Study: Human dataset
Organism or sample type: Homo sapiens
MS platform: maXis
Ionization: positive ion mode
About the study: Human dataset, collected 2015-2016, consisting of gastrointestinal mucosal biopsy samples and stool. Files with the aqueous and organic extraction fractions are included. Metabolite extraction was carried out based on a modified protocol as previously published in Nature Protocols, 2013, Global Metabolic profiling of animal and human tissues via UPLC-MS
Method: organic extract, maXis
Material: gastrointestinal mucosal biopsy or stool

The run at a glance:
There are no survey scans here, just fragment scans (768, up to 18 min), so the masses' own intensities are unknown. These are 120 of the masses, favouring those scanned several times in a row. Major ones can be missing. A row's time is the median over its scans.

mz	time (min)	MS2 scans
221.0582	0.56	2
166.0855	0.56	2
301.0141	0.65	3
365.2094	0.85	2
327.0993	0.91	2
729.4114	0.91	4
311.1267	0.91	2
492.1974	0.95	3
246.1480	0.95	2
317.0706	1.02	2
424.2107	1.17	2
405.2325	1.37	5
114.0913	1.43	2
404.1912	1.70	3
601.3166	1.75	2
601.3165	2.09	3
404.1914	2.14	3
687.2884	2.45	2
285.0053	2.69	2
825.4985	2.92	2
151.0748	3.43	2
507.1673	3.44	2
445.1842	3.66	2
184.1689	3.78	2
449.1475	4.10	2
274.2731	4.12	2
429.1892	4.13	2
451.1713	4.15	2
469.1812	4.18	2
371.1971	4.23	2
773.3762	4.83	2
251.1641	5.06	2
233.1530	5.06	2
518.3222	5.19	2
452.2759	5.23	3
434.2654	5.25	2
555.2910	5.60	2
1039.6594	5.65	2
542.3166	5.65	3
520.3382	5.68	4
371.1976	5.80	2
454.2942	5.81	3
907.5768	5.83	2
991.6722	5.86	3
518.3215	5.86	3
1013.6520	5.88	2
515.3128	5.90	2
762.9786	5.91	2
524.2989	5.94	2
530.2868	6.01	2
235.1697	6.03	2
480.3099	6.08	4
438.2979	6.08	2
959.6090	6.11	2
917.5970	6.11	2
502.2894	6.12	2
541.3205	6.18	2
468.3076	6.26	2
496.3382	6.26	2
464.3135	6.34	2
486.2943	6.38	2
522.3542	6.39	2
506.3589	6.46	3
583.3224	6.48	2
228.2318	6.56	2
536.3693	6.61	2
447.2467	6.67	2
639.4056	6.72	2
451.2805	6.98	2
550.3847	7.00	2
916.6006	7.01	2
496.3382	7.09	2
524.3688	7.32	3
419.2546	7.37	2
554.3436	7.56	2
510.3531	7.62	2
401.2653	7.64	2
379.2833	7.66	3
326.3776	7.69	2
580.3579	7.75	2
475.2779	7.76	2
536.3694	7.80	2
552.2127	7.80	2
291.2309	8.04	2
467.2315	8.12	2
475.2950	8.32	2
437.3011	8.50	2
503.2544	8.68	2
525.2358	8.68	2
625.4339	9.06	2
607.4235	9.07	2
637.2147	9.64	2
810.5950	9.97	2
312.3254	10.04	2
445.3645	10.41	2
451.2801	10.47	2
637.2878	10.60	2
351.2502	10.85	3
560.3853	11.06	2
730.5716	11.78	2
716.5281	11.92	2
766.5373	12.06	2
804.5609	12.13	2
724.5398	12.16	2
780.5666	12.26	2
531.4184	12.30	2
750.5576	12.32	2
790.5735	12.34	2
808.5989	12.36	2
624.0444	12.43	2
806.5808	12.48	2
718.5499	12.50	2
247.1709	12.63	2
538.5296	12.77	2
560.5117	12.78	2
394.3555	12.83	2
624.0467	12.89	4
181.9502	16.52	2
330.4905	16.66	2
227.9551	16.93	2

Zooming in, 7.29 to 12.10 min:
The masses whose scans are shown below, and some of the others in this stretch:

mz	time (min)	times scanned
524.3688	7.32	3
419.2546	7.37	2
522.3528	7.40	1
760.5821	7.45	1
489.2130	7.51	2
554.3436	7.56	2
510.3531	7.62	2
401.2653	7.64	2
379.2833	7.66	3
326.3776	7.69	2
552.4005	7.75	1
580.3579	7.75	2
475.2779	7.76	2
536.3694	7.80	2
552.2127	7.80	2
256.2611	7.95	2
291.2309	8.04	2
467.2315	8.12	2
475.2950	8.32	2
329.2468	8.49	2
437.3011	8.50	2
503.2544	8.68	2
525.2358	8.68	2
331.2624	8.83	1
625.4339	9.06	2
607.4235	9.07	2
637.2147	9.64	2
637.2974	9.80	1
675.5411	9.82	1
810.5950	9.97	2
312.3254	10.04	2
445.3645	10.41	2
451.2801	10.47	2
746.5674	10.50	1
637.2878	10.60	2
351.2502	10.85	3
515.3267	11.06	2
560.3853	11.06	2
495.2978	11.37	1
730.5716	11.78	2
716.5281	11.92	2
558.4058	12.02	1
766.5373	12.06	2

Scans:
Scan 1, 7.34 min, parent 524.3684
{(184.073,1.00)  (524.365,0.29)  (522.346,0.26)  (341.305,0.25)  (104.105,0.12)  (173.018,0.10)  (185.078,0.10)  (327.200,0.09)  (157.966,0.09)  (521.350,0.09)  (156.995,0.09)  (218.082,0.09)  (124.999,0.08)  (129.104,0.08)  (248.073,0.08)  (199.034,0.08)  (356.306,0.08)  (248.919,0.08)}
LPC 18:0, C26H54NO7P, [M+H]+; lysophosphatidylcholine by its class-specific fragments.
Fragment ions:
  524.365 = C26H55NO7P+ precursor
  341.305 = C21H41O3+
  184.073 = C5H15NO4P+
  124.999 = C2H6O4P+
  104.105 = C5H14NO+

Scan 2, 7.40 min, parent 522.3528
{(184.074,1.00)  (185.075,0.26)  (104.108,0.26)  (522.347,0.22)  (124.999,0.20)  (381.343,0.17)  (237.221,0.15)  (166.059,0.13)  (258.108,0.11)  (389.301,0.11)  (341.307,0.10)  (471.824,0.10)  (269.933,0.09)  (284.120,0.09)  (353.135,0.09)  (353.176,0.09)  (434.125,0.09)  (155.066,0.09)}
Fragments are those of a lysophosphatidylcholine. Mass fits LPC 18:1, C26H52NO7P, as [M+H]+.
Fragment ions:
  389.301 = C25H41O3+
  258.108 = C8H21NO6P+
  237.221 = C16H29O+
  184.074 = C5H15NO4P+
  124.999 = C2H6O4P+
  104.108 = C5H14NO+

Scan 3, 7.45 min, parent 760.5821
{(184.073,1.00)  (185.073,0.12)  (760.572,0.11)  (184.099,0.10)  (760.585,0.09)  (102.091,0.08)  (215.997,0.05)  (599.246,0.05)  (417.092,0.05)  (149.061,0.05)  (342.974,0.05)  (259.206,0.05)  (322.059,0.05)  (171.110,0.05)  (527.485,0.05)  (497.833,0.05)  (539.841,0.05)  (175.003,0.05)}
PC 34:1, C42H82NO8P, [M+H]+; phosphatidylcholine by its class-specific fragments.
Fragment ions:
  760.585 = C42H83NO8P+ precursor
  259.206 = C18H27O+
  184.073 = C5H15NO4P+
  102.091 = C5H12NO+

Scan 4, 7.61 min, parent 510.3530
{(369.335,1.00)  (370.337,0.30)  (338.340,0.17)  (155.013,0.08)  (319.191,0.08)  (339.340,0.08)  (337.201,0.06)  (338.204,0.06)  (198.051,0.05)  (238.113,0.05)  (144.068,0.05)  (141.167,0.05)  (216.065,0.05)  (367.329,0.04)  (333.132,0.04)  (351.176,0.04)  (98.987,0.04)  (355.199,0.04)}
Level 3: LPE 20:0 | C25H52NO7P | [M+H]+. Branching and the place of the chain on the backbone are not determined.
Fragment ions:
  369.335 = C23H45O3+
  338.340 = C22H44NO+
  198.051 = C5H13NO5P+

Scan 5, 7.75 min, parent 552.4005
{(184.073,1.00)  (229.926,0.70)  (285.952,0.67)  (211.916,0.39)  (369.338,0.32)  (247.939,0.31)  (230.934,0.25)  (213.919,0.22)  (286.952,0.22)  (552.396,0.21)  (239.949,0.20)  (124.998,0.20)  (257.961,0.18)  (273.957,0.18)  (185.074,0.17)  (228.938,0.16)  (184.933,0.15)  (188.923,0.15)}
Level 3: LPC 20:0 | C28H58NO7P | [M+H]+.
Fragment ions:
  552.396 = C28H59NO7P+ precursor
  369.338 = C26H43N+•
  184.073 = C5H15NO4P+
  124.998 = C2H6O4P+

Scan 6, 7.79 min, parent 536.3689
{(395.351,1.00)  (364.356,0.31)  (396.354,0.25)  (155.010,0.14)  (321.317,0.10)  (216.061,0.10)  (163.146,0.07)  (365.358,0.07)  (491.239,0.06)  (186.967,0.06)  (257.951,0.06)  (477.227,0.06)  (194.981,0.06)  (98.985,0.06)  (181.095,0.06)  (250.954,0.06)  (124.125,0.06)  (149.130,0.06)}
lysophosphatidylethanolamine; LPE 22:1; C27H54NO7P; [M+H]+.
Fragment ions:
  395.351 = C25H47O3+
  364.356 = C24H46NO+
  216.061 = C5H15NO6P+
  155.010 = C3H8O5P+
  98.985 = H4O4P+

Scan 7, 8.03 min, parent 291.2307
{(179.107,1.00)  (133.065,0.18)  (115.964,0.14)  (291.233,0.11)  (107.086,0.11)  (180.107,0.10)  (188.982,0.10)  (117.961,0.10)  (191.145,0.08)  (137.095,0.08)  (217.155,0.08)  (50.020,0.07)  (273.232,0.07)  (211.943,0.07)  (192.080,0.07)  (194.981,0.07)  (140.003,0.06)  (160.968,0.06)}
Composition C19H31O2+; not identified further.
Fragment ions:
  291.233 = C19H31O2+ precursor
  179.107 = C11H15O2+
  137.095 = C9H13O+
  133.065 = C9H9O+
  107.086 = C8H11+

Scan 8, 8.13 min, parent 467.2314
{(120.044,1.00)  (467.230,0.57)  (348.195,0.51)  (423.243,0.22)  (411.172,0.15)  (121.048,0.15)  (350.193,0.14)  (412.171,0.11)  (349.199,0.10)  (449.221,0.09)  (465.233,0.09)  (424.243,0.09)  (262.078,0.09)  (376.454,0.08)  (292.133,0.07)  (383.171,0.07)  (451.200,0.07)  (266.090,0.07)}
Precursor loses CO2 to 423.243.

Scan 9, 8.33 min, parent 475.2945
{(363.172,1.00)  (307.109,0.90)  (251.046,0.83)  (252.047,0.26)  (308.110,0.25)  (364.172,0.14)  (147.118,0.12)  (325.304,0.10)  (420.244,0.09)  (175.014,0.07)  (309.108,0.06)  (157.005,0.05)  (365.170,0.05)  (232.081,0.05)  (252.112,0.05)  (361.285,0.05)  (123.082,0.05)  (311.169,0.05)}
C28H44O4P+; most likely C28H43O4P as [M+H]+. No structure assigned. Likely class: Organic phosphoric acids and derivatives.
Fragment ions:
  363.172 = C20H28O4P+
  307.109 = C16H20O4P+
  251.046 = C12H12O4P+
  175.014 = C6H8O4P+
  157.005 = C6H6O3P+
Chance of each structure for C28H43O4P [M+H]+:
  bis(2,4-ditert-butylphenyl) hydrogen phosphate, CC(C)(C)c1ccc(OP(=O)(O)Oc2ccc(C(C)(C)C)cc2C(C)(C)C)c(C(C)(C)C)c1 (0.58)
  something else (0.42)

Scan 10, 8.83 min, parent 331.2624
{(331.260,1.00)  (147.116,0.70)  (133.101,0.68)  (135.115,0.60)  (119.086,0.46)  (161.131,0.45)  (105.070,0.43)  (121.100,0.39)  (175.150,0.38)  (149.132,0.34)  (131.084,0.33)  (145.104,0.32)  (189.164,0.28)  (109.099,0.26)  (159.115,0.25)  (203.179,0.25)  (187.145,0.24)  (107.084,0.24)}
Composition C22H35O2+; not identified further.
Fragment ions:
  331.260 = C22H35O2+ precursor
  203.179 = C15H23+
  189.164 = C14H21+
  161.131 = C12H17+
  159.115 = C12H15+
  149.132 = C11H17+
  147.116 = C11H15+
  135.115 = C10H15+
  133.101 = C10H13+
  121.100 = C9H13+
  107.084 = C8H11+
  105.070 = C8H9+

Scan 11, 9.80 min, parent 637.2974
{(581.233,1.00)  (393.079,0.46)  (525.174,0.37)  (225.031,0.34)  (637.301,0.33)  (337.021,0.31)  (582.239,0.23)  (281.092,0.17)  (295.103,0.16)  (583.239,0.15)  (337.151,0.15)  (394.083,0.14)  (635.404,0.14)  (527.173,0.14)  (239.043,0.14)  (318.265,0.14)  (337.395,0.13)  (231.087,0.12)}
Precursor loses C4H8 to 581.233. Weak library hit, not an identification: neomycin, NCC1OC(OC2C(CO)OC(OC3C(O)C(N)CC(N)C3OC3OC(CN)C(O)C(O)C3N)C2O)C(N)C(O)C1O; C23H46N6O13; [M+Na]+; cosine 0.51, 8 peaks.

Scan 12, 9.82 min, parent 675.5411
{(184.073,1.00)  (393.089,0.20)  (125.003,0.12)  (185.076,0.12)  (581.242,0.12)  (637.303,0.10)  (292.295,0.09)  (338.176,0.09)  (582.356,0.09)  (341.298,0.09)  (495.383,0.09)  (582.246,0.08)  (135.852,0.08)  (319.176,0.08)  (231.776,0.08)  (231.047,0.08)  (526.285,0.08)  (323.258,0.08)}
Level 3: SM 32:1;O2 | C37H75N2O6P | [M+H]+.
Fragment ions:
  319.176 = C14H28N2O4P+
  184.073 = C5H15NO4P+

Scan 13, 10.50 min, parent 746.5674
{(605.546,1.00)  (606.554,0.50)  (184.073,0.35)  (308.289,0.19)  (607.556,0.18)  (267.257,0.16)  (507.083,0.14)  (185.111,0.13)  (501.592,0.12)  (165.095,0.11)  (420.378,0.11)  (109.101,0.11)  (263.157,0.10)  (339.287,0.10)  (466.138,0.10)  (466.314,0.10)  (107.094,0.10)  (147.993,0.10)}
Composition C41H81NO8P+; not identified further. Likely class: Glycerophospholipids.
Fragment ions:
  606.554 = C35H77NO4P+
  605.546 = C39H73O4+
  339.287 = C21H39O3+
  184.073 = C5H15NO4P+
  109.101 = C8H13+

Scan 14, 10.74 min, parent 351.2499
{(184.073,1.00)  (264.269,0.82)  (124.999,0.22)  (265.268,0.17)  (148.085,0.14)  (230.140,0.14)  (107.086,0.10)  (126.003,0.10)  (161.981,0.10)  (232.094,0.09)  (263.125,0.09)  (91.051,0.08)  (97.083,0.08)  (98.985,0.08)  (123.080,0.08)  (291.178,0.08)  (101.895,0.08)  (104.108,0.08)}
Low-mass fragments fit 107.086 C8H11+, 104.108 C5H14NO+.

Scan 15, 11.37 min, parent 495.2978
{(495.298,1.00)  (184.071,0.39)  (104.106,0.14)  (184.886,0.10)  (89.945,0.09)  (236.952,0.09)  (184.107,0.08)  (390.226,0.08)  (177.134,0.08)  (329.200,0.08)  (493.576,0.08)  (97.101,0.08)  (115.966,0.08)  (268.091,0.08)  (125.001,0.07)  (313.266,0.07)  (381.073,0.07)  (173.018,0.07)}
Low-mass fragments fit 104.106 C5H14NO+, 97.101 C7H13+. Often a marker: 104.106 (choline); isomers are possible.

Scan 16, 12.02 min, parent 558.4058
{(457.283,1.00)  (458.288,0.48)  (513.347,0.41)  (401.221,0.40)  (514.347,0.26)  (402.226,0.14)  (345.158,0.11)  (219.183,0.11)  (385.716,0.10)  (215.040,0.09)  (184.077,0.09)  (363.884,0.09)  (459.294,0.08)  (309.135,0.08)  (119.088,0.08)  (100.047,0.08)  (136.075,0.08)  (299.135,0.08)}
Precursor loses C2H7N to 513.347.

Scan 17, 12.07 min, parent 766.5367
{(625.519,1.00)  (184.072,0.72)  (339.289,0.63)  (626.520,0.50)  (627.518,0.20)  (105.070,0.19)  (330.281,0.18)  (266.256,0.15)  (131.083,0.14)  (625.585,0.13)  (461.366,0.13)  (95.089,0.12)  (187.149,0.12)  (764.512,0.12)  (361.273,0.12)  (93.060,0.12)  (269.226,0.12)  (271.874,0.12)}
Composition C43H77NO8P+; not identified further. Likely class: Glycerophospholipids.
Fragment ions:
  625.519 = C41H69O4+
  361.273 = C23H37O3+
  339.289 = C21H39O3+
  269.226 = C20H29+
  184.072 = C5H15NO4P+
  105.070 = C8H9+

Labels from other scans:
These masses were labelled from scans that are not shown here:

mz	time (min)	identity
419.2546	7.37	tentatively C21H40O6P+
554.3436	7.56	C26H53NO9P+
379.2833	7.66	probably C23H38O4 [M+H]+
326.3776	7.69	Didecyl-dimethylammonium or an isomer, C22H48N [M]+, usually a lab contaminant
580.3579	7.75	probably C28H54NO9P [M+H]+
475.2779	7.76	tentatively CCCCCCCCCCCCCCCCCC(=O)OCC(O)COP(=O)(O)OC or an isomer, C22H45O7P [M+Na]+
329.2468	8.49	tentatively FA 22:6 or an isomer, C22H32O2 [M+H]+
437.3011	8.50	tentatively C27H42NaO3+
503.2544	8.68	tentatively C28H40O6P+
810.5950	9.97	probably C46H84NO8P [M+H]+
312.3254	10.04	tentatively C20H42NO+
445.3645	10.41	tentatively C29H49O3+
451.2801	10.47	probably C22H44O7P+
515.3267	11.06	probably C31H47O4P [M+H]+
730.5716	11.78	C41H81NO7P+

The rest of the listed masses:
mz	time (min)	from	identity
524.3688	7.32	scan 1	LPC 18:0, C26H54NO7P [M+H]+
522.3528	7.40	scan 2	LPC 18:1, C26H52NO7P [M+H]+
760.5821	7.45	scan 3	PC 34:1, C42H82NO8P [M+H]+
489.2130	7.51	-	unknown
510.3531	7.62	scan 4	LPE 20:0, C25H52NO7P [M+H]+
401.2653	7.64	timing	probably [M+Na]+ of the molecule that gives 379.2833 (C23H38O4)
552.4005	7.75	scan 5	LPC 20:0, C28H58NO7P [M+H]+
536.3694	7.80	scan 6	LPE 22:1, C27H54NO7P [M+H]+
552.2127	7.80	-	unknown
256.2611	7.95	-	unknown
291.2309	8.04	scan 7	C19H31O2+
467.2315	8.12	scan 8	unknown
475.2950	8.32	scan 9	probably C28H43O4P [M+H]+
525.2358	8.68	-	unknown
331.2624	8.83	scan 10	C22H35O2+
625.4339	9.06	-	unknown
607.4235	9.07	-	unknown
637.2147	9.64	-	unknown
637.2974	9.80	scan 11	unknown
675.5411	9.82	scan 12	SM 32:1;O2, C37H75N2O6P [M+H]+
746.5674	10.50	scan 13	C41H81NO8P+
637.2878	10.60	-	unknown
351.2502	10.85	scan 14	unknown
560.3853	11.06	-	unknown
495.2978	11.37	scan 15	unknown
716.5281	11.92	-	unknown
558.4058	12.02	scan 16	unknown
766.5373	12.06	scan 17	C43H77NO8P+

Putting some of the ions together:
- At 7.66 min, 2 masses probably come from one molecule, C23H38O4: 379.2833 [M+H]+ and 401.2653 [M+Na]+.